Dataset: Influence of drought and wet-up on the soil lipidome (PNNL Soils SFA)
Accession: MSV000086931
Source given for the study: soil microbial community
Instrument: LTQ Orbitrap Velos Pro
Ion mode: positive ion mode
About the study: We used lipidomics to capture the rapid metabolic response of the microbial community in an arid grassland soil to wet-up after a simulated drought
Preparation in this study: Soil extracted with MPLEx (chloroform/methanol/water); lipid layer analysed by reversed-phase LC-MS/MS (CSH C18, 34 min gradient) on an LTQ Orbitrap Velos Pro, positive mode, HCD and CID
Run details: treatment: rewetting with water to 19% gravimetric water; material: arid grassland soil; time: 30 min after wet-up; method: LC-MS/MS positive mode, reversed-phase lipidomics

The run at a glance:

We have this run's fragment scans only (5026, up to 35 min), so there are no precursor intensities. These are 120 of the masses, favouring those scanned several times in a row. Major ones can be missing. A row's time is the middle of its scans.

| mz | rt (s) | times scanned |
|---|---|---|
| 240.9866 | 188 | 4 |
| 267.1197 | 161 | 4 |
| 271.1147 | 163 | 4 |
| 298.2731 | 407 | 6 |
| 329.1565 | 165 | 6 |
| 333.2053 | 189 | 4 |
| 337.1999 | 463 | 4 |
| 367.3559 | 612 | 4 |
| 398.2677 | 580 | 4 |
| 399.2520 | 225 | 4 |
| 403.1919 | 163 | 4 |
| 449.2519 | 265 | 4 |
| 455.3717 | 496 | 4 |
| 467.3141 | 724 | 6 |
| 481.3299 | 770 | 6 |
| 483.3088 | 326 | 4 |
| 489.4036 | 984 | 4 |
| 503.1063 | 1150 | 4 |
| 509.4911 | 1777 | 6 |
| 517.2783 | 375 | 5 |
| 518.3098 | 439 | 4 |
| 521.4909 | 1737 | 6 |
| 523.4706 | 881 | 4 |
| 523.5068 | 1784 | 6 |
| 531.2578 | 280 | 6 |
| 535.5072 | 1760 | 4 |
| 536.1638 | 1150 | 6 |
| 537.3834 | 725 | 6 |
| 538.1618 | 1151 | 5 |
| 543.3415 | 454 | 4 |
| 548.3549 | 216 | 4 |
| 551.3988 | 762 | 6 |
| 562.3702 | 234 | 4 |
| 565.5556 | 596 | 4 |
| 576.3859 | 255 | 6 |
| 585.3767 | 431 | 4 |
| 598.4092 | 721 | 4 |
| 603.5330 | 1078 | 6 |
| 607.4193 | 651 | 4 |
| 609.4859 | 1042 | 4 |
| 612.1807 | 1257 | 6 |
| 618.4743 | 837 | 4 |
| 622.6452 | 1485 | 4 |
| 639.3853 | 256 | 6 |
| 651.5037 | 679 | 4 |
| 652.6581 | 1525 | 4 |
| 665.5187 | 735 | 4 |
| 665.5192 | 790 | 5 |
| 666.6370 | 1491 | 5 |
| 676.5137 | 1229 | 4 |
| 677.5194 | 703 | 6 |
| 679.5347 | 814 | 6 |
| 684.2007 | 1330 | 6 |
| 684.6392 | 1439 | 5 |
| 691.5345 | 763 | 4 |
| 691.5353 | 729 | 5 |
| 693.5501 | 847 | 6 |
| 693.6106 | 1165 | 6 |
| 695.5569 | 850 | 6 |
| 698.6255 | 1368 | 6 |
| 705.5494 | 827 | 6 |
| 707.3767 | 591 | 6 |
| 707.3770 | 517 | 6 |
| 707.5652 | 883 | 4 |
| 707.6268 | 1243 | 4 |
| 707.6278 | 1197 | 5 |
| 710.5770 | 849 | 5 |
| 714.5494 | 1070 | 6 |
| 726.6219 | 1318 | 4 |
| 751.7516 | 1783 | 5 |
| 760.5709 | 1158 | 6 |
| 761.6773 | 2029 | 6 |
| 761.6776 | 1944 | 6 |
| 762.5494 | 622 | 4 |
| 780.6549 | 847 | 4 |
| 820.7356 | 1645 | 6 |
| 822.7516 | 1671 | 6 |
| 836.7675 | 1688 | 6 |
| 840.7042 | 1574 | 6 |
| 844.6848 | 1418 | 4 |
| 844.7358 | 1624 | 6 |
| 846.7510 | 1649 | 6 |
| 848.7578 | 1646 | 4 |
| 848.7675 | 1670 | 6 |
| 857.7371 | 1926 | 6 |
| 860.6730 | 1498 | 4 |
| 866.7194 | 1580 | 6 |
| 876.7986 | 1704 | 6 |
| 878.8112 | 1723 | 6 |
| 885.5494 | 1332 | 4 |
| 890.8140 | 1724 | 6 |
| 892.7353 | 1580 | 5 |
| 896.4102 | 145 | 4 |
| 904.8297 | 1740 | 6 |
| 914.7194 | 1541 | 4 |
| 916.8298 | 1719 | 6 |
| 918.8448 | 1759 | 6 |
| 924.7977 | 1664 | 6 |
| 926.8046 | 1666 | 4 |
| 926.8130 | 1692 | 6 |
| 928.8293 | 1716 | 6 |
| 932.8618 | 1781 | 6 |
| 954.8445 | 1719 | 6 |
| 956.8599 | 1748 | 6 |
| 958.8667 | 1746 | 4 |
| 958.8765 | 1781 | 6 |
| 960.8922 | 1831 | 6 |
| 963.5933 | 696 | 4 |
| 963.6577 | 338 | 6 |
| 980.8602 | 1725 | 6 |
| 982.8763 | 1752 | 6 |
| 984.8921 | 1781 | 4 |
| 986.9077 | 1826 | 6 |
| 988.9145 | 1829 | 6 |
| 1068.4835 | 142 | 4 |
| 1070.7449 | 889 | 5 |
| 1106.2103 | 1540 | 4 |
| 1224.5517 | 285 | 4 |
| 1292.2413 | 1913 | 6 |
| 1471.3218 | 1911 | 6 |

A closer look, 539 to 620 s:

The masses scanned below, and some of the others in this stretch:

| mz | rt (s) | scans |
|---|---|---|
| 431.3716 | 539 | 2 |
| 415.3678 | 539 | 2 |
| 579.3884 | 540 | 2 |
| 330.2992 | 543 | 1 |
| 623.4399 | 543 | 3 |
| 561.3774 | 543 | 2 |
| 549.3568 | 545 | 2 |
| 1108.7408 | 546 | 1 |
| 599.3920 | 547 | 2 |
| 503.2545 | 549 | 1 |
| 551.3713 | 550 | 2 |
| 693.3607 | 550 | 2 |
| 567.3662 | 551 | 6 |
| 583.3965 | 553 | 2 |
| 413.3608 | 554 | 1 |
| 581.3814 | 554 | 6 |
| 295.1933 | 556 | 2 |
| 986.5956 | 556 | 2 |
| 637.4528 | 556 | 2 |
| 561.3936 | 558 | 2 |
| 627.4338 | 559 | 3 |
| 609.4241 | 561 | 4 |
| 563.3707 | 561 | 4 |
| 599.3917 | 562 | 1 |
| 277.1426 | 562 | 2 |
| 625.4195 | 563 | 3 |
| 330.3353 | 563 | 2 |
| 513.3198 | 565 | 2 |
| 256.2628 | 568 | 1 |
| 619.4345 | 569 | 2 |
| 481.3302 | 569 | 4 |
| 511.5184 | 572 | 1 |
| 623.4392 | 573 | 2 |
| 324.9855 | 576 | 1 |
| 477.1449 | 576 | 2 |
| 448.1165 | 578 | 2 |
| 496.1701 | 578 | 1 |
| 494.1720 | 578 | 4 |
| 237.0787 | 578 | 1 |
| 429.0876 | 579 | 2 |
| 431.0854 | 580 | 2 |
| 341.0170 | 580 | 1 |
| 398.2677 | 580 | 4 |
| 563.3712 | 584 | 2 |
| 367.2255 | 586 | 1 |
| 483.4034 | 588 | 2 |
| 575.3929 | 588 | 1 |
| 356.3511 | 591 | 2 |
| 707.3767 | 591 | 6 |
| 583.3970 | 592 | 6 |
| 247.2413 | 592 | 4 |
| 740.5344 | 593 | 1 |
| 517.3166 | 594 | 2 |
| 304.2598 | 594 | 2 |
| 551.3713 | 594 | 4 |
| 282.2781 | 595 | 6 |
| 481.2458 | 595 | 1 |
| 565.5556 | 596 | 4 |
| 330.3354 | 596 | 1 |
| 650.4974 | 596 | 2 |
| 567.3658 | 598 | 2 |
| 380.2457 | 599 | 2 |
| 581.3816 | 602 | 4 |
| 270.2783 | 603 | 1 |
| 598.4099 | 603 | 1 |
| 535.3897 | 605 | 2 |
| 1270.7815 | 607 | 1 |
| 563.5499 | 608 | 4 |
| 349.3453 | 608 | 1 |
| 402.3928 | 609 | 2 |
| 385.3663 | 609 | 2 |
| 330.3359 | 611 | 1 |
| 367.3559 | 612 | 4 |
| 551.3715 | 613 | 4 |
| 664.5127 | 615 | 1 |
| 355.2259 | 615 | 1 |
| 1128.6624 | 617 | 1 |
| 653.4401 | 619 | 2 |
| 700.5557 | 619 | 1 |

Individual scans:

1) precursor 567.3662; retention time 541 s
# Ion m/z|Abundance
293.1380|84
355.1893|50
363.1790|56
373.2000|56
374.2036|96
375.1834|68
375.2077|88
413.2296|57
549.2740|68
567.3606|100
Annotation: Unassigned.

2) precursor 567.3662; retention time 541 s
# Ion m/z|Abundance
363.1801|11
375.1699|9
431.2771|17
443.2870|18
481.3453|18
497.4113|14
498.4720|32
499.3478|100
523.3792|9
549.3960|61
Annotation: Tentative composition C35H51O6+. A better scan would help confirm this. Some main peaks are unassigned, so the spectrum may be mixed.

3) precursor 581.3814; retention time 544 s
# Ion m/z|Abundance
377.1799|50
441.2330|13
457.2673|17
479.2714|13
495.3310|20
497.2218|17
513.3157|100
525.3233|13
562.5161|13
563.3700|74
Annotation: Tentative composition C36H53O6+. A better scan would help confirm this. Some main peaks are unassigned, so the spectrum may be mixed.

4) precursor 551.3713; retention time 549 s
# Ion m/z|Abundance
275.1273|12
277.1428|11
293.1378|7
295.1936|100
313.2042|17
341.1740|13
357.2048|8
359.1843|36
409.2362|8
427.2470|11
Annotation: Tentative composition C35H51O5+. Some main peaks are unassigned, so the spectrum may be mixed.

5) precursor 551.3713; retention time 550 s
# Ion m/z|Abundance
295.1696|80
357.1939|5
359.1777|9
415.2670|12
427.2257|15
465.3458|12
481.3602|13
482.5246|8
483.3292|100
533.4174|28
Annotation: Tentative composition C35H51O5+. A better scan would help confirm this.

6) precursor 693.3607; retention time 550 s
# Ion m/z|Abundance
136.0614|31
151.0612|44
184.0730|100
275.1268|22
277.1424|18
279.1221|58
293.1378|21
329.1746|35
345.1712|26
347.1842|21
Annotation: Unassigned.

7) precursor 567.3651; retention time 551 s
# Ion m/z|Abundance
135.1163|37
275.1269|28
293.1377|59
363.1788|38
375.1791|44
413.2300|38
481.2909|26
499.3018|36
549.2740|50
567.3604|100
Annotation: Losses from the precursor: C5H8 to 499.3018. Small ions: 135.1163 C10H15+.

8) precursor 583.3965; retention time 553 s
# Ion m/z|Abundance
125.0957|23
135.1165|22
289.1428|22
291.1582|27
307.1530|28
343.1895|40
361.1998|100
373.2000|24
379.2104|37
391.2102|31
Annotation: Tentative composition C36H55O6+. This ion alone may not settle the call. Estimated probability 0.79.
Peak formulas, by exact mass: 125.0957 = C8H13O+ | 135.1165 = C10H15+ | 289.1428 = C17H21O4+ | 291.1582 = C17H23O4+ | 307.1530 = C17H23O5+ | 343.1895 = C21H27O4+ | 361.1998 = C21H29O5+ | 373.2000 = C22H29O5+ | 379.2104 = C21H31O6+ | 391.2102 = C22H31O6+

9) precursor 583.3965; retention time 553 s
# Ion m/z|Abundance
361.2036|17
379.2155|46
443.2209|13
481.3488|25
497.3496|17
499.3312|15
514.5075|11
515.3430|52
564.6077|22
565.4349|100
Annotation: Ion formula C36H55O6+; adduct and structure open. A better scan would help confirm this. Some main peaks are unassigned, so the spectrum may be mixed.

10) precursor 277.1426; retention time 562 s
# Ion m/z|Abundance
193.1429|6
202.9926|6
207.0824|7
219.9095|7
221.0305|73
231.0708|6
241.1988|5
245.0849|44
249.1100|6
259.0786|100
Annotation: Ion formula C16H21O4+; adduct and structure open. A better scan would help confirm this. Some main peaks are unassigned, so the spectrum may be mixed.

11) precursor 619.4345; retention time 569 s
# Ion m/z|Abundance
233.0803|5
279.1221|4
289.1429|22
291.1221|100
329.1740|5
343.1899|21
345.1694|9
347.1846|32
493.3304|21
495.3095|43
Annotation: Formula candidates: C40H59O5+, score 0.64. Top candidate: [M+H]+ of C40H58O5. If C40H59O5+: assigned ions: 495.3095 C31H43O5+, 493.3304 C32H45O4+, 347.1846 C20H27O5+, 345.1694 C20H25O5+, 343.1899 C21H27O4+, 329.1740 C20H25O4+, 291.1221 C16H19O5+, 289.1429 C17H21O4+, 233.0803 C13H13O4+.

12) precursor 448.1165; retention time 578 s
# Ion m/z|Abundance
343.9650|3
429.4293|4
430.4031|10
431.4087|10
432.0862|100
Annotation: [M+H]+ of C29H21NS2; best candidate, uncertain: CN(c1ccc(-c2ccc(-c3cccc4ccccc34)s2)s1)c1cccc2ccccc12. Estimated probability 0.60.
Candidates for C29H21NS2 [M+H]+, with the chance of each: 0.60 CN(c1ccc(-c2ccc(-c3cccc4ccccc34)s2)s1)c1cccc2ccccc12 | 0.40 not listed
Peak formulas, by exact mass: 432.0862 = C28H18NS2+

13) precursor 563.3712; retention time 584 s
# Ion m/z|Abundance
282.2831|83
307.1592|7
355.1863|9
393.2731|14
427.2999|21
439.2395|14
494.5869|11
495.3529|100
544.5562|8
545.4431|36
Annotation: Tentative composition C36H51O5+. This ion alone may not settle the call. Some main peaks are unassigned, so the spectrum may be mixed.

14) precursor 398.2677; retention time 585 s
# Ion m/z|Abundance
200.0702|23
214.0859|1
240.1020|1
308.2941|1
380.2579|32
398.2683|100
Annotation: C25H36NO3+; most likely C25H35NO3 as [M+H]+. No structure assigned. Estimated probability 0.98.
Peak formulas, by exact mass: 200.0702 = C12H10NO2+ | 380.2579 = C25H34NO2+ | 398.2683 = C25H36NO3+ (precursor)

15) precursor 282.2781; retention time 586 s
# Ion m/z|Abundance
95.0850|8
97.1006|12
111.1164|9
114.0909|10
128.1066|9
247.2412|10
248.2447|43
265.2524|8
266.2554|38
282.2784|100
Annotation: Ion formula C18H36NO+; adduct and structure open.

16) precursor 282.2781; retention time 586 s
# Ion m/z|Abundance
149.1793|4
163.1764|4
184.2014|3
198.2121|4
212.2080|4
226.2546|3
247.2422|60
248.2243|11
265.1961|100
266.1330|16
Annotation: Tentative composition C18H36NO+. Some main peaks are unassigned, so the spectrum may be mixed.

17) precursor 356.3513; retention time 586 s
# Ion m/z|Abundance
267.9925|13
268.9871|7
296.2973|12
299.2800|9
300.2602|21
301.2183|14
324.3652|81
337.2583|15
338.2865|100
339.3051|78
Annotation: Tentative composition C22H46NO2+.

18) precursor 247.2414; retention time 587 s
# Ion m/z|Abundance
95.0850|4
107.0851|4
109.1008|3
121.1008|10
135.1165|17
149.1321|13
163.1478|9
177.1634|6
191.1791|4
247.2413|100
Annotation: Ion formula C18H31+; adduct and structure open. Estimated probability 1.00.
Peak formulas, by exact mass: 95.0850 = C7H11+ | 107.0851 = C8H11+ | 109.1008 = C8H13+ | 121.1008 = C9H13+ | 135.1165 = C10H15+ | 149.1321 = C11H17+ | 163.1478 = C12H19+ | 177.1634 = C13H21+ | 191.1791 = C14H23+ | 247.2413 = C18H31+ (precursor)

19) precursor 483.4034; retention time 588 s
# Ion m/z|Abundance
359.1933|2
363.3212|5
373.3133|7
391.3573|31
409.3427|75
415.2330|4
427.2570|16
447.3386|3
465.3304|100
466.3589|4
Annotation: Tentative composition C29H55O5+. A better scan would help confirm this. Some main peaks are unassigned, so the spectrum may be mixed.

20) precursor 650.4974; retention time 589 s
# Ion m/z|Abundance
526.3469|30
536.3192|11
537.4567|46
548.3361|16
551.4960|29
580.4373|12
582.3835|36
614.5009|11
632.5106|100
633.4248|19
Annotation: Tentative composition C38H68NO7+. A better scan would help confirm this.

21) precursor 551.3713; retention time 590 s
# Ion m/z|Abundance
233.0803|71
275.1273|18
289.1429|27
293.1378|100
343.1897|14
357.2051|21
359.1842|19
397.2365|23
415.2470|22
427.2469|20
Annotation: Tentative composition C35H51O5+. Estimated probability 0.76. Class: Prenol lipids.
Peak formulas, by exact mass: 233.0803 = C13H13O4+ | 275.1273 = C16H19O4+ | 289.1429 = C17H21O4+ | 293.1378 = C16H21O5+ | 343.1897 = C21H27O4+ | 357.2051 = C22H29O4+ | 359.1842 = C21H27O5+ | 397.2365 = C25H33O4+ | 415.2470 = C25H35O5+ | 427.2469 = C26H35O5+

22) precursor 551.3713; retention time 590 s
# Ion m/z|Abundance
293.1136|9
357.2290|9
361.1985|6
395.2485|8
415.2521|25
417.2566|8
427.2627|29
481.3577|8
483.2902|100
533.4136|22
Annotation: Tentative composition C35H51O5+. A better scan would help confirm this. Some main peaks are unassigned, so the spectrum may be mixed.

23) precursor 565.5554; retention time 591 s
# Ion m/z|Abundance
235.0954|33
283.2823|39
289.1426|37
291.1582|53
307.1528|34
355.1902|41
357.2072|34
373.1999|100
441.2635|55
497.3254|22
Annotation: Tentative composition C36H71N2O2+. What was isolated is the M+2 isotope of that ion.

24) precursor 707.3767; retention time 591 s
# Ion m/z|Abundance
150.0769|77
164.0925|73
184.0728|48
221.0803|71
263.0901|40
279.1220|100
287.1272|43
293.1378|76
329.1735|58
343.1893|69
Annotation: Small ions: 150.0769 C6H8N5+.

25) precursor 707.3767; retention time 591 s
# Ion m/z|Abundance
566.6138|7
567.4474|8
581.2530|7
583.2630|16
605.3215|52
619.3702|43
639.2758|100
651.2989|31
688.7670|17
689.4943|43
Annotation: Tentative composition C42H51N4O6+. Some main peaks are unassigned, so the spectrum may be mixed.

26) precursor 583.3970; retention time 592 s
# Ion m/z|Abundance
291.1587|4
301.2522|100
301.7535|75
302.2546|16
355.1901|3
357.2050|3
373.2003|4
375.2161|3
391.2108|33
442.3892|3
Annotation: C36H55O6+; most likely C36H54O6 as [M+H]+. No structure assigned. A better scan would help confirm this. Estimated probability 0.79.
Peak formulas, by exact mass: 291.1587 = C17H23O4+ | 301.2522 = C21H33O+ | 391.2108 = C22H31O6+

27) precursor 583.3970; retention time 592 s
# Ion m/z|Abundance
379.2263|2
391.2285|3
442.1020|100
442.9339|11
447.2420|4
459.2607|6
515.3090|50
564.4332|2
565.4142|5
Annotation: Ion formula C36H55O6+; adduct and structure open. A better scan would help confirm this. Some main peaks are unassigned, so the spectrum may be mixed.

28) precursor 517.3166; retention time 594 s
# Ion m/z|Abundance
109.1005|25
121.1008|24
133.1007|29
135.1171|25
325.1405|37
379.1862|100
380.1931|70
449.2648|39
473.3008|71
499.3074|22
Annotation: Losses from the precursor: H2O to 499.3074. Small ions: 135.1171 C10H15+, 133.1007 C10H13+, 121.1008 C9H13+, 109.1005 C8H13+.

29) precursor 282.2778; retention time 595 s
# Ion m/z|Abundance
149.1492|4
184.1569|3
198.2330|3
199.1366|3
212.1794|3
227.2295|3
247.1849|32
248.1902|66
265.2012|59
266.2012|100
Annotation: Tentative composition C18H36NO+. A better scan would help confirm this. Some main peaks are unassigned, so the spectrum may be mixed.

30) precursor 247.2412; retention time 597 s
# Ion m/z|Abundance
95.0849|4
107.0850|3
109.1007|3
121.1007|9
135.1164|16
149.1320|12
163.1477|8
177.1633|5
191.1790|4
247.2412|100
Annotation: Ion formula C18H31+; adduct and structure open. Estimated probability 1.00.
Peak formulas, by exact mass: 95.0849 = C7H11+ | 107.0850 = C8H11+ | 109.1007 = C8H13+ | 121.1007 = C9H13+ | 135.1164 = C10H15+ | 149.1320 = C11H17+ | 163.1477 = C12H19+ | 177.1633 = C13H21+ | 191.1790 = C14H23+ | 247.2412 = C18H31+ (precursor)

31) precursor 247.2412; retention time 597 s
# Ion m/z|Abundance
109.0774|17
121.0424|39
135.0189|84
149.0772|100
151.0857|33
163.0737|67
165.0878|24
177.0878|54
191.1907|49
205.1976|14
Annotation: Ion formula C18H31+; adduct and structure open. A better scan would help confirm this. Some main peaks are unassigned, so the spectrum may be mixed.

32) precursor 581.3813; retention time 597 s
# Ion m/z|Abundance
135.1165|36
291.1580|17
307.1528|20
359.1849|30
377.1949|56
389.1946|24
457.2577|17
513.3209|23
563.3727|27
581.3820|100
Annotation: Tentative composition C36H53O6+. Estimated probability 0.88.
Peak formulas, by exact mass: 135.1165 = C10H15+ | 291.1580 = C17H23O4+ | 307.1528 = C17H23O5+ | 359.1849 = C21H27O5+ | 377.1949 = C21H29O6+ | 389.1946 = C22H29O6+ | 457.2577 = C27H37O6+ | 513.3209 = C31H45O6+ | 563.3727 = C36H51O5+ | 581.3820 = C36H53O6+ (precursor)

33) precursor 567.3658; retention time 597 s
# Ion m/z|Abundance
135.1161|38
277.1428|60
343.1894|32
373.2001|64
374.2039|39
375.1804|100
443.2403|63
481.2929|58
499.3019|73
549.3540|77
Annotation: Tentative composition C35H51O6+. Estimated probability 0.54.
Peak formulas, by exact mass: 135.1161 = C10H15+ | 277.1428 = C16H21O4+ | 343.1894 = C21H27O4+ | 373.2001 = C22H29O5+ | 375.1804 = C21H27O6+ | 443.2403 = C26H35O6+ | 481.2929 = C30H41O5+ | 499.3019 = C30H43O6+ | 549.3540 = C35H49O5+

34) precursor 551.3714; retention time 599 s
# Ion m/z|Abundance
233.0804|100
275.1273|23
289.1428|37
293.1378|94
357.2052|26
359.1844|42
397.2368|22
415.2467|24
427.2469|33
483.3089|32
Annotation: Tentative composition C35H51O5+. Estimated probability 0.76. Class: Prenol lipids.
Peak formulas, by exact mass: 233.0804 = C13H13O4+ | 275.1273 = C16H19O4+ | 289.1428 = C17H21O4+ | 293.1378 = C16H21O5+ | 357.2052 = C22H29O4+ | 359.1844 = C21H27O5+ | 397.2368 = C25H33O4+ | 415.2467 = C25H35O5+ | 427.2469 = C26H35O5+ | 483.3089 = C30H43O5+

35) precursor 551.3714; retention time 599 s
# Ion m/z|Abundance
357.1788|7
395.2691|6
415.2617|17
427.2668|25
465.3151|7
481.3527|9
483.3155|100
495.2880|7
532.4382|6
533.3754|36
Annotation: Tentative composition C35H51O5+. A better scan would help confirm this. Some main peaks are unassigned, so the spectrum may be mixed.

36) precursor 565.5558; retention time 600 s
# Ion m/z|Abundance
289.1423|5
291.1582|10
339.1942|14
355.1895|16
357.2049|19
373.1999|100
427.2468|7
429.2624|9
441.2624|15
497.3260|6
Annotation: Ion formula C36H71N2O2+; adduct and structure open. What was isolated is the M+2 isotope of that ion.

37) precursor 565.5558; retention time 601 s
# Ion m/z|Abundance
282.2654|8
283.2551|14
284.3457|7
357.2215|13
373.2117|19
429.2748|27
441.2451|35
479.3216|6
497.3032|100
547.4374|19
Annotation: Ion formula C36H71N2O2+; adduct and structure open. What was isolated is the M+2 isotope of that ion.

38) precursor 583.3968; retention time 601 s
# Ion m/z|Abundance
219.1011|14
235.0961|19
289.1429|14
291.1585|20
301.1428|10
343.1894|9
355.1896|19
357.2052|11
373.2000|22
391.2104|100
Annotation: C36H55O6+; most likely C36H54O6 as [M+H]+. No structure assigned. Estimated probability 0.91.
Peak formulas, by exact mass: 219.1011 = C13H15O3+ | 235.0961 = C13H15O4+ | 289.1429 = C17H21O4+ | 291.1585 = C17H23O4+ | 301.1428 = C18H21O4+ | 343.1894 = C21H27O4+ | 355.1896 = C22H27O4+ | 357.2052 = C22H29O4+ | 373.2000 = C22H29O5+ | 391.2104 = C22H31O6+

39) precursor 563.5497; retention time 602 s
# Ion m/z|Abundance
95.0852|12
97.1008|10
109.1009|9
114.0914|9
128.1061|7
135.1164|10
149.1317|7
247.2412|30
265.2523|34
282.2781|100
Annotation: Ion formula C36H71N2O2+; adduct and structure open. Estimated probability 1.00. Class: Fatty Acyls.
Peak formulas, by exact mass: 95.0852 = C7H11+ | 97.1008 = C7H13+ | 109.1009 = C8H13+ | 114.0914 = C6H12NO+ | 128.1061 = C7H14NO+ | 135.1164 = C10H15+ | 149.1317 = C11H17+ | 247.2412 = C18H31+ | 265.2523 = C18H33O+ | 282.2781 = C18H36NO+

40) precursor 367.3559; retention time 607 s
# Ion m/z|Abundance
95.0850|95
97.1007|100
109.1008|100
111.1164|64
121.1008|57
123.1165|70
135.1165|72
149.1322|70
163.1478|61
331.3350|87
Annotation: C24H47O2+; most likely C24H46O2 as [M+H]+. No structure assigned. Estimated probability 0.73.
Peak formulas, by exact mass: 95.0850 = C7H11+ | 97.1007 = C7H13+ | 109.1008 = C8H13+ | 111.1164 = C8H15+ | 121.1008 = C9H13+ | 123.1165 = C9H15+ | 135.1165 = C10H15+ | 149.1322 = C11H17+ | 163.1478 = C12H19+ | 331.3350 = C24H43+

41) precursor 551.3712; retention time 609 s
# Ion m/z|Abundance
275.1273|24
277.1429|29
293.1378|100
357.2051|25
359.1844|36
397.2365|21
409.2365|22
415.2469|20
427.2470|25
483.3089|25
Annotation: Tentative composition C35H51O5+. Estimated probability 0.76. Class: Prenol lipids.
Peak formulas, by exact mass: 275.1273 = C16H19O4+ | 277.1429 = C16H21O4+ | 293.1378 = C16H21O5+ | 357.2051 = C22H29O4+ | 359.1844 = C21H27O5+ | 397.2365 = C25H33O4+ | 409.2365 = C26H33O4+ | 415.2469 = C25H35O5+ | 427.2470 = C26H35O5+ | 483.3089 = C30H43O5+

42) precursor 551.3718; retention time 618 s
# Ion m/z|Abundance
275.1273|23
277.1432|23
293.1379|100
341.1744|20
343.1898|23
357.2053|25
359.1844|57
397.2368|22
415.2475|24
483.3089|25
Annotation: Tentative composition C35H51O5+. Estimated probability 0.76. Class: Prenol lipids.
Peak formulas, by exact mass: 275.1273 = C16H19O4+ | 277.1432 = C16H21O4+ | 293.1379 = C16H21O5+ | 341.1744 = C21H25O4+ | 343.1898 = C21H27O4+ | 357.2053 = C22H29O4+ | 359.1844 = C21H27O5+ | 397.2368 = C25H33O4+ | 415.2475 = C25H35O5+ | 483.3089 = C30H43O5+

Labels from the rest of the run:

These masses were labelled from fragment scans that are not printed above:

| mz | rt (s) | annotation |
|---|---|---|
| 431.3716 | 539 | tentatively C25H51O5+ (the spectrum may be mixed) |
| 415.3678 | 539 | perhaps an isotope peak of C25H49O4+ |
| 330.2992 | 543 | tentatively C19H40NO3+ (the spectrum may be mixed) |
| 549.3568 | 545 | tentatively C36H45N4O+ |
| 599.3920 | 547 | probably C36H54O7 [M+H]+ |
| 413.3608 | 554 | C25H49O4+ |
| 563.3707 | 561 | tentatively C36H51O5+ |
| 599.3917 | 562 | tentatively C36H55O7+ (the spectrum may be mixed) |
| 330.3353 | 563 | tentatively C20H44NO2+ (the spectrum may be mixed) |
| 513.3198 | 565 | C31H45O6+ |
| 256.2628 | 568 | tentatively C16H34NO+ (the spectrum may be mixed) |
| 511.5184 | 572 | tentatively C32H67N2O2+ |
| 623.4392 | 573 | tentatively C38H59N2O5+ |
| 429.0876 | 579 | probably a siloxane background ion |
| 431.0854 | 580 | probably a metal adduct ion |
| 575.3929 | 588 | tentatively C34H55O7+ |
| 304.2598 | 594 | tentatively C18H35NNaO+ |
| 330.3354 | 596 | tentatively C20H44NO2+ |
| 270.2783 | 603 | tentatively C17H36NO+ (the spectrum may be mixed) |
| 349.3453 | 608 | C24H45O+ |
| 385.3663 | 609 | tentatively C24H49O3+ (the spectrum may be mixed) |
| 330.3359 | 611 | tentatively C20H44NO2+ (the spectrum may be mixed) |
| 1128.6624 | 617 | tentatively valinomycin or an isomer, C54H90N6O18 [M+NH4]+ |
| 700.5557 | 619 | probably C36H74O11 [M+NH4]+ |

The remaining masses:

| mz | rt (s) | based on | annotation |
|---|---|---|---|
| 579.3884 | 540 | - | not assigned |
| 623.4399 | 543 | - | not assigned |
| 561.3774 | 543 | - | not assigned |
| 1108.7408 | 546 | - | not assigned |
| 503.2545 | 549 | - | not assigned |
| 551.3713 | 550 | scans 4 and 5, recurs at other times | tentatively C35H51O5+ (the spectrum may be mixed) (perhaps background, or a peak's tail) |
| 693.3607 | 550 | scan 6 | not assigned |
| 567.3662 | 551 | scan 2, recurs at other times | tentatively C35H51O6+ (the spectrum may be mixed) (perhaps background, or a peak's tail) |
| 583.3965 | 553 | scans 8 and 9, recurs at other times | tentatively C36H55O6+ (perhaps background, or a peak's tail) |
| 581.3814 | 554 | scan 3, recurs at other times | tentatively C36H53O6+ (the spectrum may be mixed) (perhaps background, or a peak's tail) |
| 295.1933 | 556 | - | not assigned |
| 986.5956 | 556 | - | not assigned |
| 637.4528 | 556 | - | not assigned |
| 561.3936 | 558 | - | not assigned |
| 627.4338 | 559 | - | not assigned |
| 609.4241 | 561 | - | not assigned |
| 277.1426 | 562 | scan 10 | probably C16H21O4+ (the spectrum may be mixed) |
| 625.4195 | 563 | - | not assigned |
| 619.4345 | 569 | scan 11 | not assigned |
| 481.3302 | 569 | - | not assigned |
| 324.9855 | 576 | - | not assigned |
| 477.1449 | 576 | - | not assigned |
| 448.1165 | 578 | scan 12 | tentatively CN(c1ccc(-c2ccc(-c3cccc4ccccc34)s2)s1)c1cccc2ccccc12, C29H21NS2 [M+H]+ |
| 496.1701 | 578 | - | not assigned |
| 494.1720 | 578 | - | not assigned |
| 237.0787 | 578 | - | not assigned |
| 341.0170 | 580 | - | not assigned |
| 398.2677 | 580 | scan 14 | probably C25H35NO3 [M+H]+ |
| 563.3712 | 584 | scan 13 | tentatively C36H51O5+ (the spectrum may be mixed) |
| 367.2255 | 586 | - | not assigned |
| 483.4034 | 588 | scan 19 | tentatively C29H55O5+ (the spectrum may be mixed) |
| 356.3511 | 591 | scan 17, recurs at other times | tentatively C22H46NO2+ (perhaps background, or a peak's tail) |
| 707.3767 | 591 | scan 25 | tentatively C42H51N4O6+ (the spectrum may be mixed) |
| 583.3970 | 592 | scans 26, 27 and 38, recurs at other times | probably C36H54O6 [M+H]+ (perhaps background, or a peak's tail) |
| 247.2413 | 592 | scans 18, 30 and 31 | C18H31+ |
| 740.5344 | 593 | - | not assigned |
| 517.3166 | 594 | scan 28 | not assigned |
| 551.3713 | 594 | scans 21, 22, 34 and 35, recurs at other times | tentatively C35H51O5+ (perhaps background, or a peak's tail) |
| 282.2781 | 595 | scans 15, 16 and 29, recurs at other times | probably C18H36NO+ (perhaps background, or a peak's tail) |
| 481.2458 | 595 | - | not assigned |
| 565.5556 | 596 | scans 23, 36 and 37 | perhaps an isotope peak of C36H71N2O2+ |
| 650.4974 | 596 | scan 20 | tentatively C38H68NO7+ |
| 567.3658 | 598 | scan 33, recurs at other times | tentatively C35H51O6+ (perhaps background, or a peak's tail) |
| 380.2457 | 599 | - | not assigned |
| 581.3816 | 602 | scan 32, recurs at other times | tentatively C36H53O6+ (perhaps background, or a peak's tail) |
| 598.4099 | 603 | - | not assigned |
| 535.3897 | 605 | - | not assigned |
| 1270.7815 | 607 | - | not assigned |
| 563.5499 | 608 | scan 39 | C36H71N2O2+ |
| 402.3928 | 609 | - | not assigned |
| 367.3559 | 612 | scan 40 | probably C24H46O2 [M+H]+ |
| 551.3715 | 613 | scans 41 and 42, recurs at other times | tentatively C35H51O5+ (perhaps background, or a peak's tail) |
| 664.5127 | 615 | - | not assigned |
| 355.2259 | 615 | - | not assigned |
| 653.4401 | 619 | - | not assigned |